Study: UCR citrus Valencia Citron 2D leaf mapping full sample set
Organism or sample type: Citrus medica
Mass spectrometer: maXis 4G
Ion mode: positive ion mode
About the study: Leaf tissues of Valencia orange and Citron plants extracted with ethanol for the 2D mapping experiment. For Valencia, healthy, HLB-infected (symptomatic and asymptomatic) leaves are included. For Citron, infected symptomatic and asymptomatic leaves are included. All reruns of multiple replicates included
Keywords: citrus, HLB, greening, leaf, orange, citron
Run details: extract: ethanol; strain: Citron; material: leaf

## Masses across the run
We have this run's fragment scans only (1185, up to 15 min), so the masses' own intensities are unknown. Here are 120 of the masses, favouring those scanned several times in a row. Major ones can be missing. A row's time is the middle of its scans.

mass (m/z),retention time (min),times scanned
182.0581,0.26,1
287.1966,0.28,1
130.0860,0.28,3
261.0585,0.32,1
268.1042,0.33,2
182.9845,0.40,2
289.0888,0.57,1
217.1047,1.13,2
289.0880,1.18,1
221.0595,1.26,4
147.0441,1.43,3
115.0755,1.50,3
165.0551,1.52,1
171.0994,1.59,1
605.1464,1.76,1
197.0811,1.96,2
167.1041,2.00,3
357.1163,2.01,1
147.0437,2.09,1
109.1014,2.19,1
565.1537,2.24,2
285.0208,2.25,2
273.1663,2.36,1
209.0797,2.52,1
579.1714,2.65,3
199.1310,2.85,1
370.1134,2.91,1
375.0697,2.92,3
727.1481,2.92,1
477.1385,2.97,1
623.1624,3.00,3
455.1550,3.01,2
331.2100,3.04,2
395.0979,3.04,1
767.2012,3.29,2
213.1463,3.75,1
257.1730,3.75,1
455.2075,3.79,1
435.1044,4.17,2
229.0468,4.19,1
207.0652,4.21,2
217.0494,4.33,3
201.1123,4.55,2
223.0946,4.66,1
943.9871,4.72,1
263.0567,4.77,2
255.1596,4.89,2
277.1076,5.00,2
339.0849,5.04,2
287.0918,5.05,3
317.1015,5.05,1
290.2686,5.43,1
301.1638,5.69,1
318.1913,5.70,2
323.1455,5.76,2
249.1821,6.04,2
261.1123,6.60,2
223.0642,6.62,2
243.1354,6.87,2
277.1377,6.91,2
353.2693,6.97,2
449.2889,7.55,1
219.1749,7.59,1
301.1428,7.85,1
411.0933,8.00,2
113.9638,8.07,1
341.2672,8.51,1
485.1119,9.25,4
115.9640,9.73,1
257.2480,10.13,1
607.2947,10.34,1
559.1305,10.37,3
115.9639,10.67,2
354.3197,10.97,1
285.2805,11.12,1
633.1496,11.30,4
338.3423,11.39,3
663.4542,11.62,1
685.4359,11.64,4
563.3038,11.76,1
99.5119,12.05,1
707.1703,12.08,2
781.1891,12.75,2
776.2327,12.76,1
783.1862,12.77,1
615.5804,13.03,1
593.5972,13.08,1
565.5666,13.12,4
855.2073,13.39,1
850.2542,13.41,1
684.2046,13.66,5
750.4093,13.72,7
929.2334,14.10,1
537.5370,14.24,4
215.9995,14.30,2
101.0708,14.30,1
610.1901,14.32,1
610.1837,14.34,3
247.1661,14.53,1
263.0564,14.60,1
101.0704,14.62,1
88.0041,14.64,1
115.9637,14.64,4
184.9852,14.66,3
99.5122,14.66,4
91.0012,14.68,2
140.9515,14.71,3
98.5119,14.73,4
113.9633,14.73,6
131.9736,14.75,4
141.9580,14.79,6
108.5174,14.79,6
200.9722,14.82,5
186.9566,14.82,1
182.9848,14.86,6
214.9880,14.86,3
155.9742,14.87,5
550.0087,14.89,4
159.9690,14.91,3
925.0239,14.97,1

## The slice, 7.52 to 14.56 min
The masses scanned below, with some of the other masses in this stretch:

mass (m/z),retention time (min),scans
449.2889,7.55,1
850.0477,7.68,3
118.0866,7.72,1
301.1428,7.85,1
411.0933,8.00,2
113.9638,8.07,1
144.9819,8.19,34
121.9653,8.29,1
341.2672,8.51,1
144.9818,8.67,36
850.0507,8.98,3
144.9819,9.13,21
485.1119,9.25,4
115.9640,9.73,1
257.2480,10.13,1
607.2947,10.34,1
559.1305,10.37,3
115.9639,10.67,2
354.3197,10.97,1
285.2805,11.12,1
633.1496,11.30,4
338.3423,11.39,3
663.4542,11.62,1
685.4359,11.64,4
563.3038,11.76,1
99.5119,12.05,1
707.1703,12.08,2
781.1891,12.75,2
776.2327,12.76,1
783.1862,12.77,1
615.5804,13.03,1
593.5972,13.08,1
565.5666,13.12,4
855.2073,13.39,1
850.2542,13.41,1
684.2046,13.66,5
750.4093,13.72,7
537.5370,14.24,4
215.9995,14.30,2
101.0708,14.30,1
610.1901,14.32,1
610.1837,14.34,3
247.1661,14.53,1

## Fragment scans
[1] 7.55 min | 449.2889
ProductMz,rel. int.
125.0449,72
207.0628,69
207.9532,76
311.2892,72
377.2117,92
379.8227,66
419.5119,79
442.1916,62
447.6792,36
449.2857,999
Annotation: Ion formula C24H42NaO6+; adduct and structure open. Another ion of the same compound would help confirm this.

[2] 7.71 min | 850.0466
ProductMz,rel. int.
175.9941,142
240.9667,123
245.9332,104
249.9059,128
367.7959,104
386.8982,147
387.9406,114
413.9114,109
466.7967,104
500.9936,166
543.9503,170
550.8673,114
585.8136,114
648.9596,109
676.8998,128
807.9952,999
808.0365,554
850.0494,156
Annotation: Precursor loses C2H2O to 808.0365, C3H6 to 807.9952.

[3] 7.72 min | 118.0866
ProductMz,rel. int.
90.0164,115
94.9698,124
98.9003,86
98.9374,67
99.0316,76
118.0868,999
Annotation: Tentative composition C5H12NO2+.

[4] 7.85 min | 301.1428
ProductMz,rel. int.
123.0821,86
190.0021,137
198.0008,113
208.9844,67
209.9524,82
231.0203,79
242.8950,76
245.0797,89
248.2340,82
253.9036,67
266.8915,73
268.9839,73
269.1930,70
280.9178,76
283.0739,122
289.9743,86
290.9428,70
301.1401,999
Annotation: Precursor loses C4H8 to 245.0797. Tentative composition C16H22NaO4+. A better scan would help confirm this.

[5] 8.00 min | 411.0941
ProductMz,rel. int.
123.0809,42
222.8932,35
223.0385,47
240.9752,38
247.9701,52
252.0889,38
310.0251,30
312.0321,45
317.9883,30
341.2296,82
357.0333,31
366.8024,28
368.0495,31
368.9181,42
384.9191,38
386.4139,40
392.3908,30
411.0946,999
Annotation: Tentative composition C22H16N2NaO5+. A better scan would help confirm this.

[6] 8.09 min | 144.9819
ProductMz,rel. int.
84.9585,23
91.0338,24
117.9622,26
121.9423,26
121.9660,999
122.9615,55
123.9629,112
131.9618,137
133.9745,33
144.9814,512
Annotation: Reads as inorganic or metal-containing ion. Estimated probability 0.80.

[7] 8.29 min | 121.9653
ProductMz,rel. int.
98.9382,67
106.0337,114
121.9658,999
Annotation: Reads as inorganic or metal-containing ion. A better scan would help confirm this. Estimated probability 0.71.

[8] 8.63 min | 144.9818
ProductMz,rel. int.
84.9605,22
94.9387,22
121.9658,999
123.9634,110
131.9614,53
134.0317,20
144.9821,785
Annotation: Reads as inorganic or metal-containing ion. Estimated probability 0.80.

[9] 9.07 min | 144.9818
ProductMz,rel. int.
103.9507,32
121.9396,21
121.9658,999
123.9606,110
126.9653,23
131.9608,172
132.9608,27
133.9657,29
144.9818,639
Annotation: Reads as inorganic or metal-containing ion. Estimated probability 0.80.

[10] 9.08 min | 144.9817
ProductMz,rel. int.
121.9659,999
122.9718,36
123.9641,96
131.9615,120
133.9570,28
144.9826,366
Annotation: Reads as inorganic or metal-containing ion. Estimated probability 0.80.

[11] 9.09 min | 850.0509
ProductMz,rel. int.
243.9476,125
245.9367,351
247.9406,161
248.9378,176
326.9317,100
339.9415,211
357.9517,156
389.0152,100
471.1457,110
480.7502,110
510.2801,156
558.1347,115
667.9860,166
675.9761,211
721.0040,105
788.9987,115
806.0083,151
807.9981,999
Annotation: Precursor loses C3H6 to 807.9981, C5H7NO3 to 721.0040.

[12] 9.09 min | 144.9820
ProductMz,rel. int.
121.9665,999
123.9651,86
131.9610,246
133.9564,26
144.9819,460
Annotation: Reads as inorganic or metal-containing ion. Estimated probability 0.80.

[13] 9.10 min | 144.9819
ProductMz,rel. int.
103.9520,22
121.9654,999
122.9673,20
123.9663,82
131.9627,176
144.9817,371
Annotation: Reads as inorganic or metal-containing ion. Estimated probability 0.80.

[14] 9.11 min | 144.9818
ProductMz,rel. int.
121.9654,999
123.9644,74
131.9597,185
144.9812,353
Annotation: Reads as inorganic or metal-containing ion. Estimated probability 0.80.

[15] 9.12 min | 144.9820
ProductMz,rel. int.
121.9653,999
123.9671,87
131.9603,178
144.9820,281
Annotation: Reads as inorganic or metal-containing ion. Estimated probability 0.80.

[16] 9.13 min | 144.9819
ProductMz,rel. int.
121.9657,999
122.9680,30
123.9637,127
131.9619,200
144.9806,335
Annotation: Reads as inorganic or metal-containing ion. Estimated probability 0.80.

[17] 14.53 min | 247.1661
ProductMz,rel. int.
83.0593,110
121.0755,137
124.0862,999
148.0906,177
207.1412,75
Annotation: Ion formula C12H19N6+; adduct and structure open. Estimated probability 0.97.

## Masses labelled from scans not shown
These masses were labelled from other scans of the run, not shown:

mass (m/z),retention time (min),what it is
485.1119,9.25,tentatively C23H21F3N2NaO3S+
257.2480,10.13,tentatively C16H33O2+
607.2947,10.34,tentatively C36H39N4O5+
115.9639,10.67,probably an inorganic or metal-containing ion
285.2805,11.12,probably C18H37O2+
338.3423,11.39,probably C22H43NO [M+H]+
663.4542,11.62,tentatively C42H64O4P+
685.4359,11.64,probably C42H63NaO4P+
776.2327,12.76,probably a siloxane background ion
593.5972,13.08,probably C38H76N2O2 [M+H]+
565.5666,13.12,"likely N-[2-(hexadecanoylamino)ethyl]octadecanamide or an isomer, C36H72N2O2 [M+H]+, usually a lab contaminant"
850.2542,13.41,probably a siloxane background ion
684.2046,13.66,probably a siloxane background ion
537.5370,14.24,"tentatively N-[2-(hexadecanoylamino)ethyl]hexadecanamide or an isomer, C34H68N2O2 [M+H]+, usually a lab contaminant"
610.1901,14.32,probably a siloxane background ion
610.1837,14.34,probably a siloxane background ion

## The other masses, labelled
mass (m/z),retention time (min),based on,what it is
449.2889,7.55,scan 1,probably C24H42NaO6+
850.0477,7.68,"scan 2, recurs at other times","unassigned (perhaps background, or a peak's tail)"
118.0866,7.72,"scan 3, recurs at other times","tentatively C5H12NO2+ (perhaps background, or a peak's tail)"
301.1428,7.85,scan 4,tentatively C16H22NaO4+
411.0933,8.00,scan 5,tentatively C22H16N2NaO5+
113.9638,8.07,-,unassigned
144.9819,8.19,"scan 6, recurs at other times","probably an inorganic or metal-containing ion (perhaps background, or a peak's tail)"
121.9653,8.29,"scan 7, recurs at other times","probably an inorganic or metal-containing ion (perhaps background, or a peak's tail)"
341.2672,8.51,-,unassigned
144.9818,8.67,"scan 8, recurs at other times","probably an inorganic or metal-containing ion (perhaps background, or a peak's tail)"
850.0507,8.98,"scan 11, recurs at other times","unassigned (perhaps background, or a peak's tail)"
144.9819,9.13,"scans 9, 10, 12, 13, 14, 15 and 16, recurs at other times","probably an inorganic or metal-containing ion (perhaps background, or a peak's tail)"
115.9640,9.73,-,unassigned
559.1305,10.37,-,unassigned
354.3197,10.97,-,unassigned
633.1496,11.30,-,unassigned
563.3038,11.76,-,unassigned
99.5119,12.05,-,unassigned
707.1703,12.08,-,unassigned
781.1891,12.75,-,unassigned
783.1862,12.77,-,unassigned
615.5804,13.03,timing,probably [M+Na]+ of the molecule that gives 593.5972 (C38H76N2O2)
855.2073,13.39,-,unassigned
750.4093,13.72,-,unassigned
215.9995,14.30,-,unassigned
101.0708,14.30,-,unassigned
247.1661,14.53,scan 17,C12H19N6+

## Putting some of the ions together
- At 13.08 min, 2 masses probably come from one molecule, C38H76N2O2: 593.5972 [M+H]+ and 615.5804 [M+Na]+.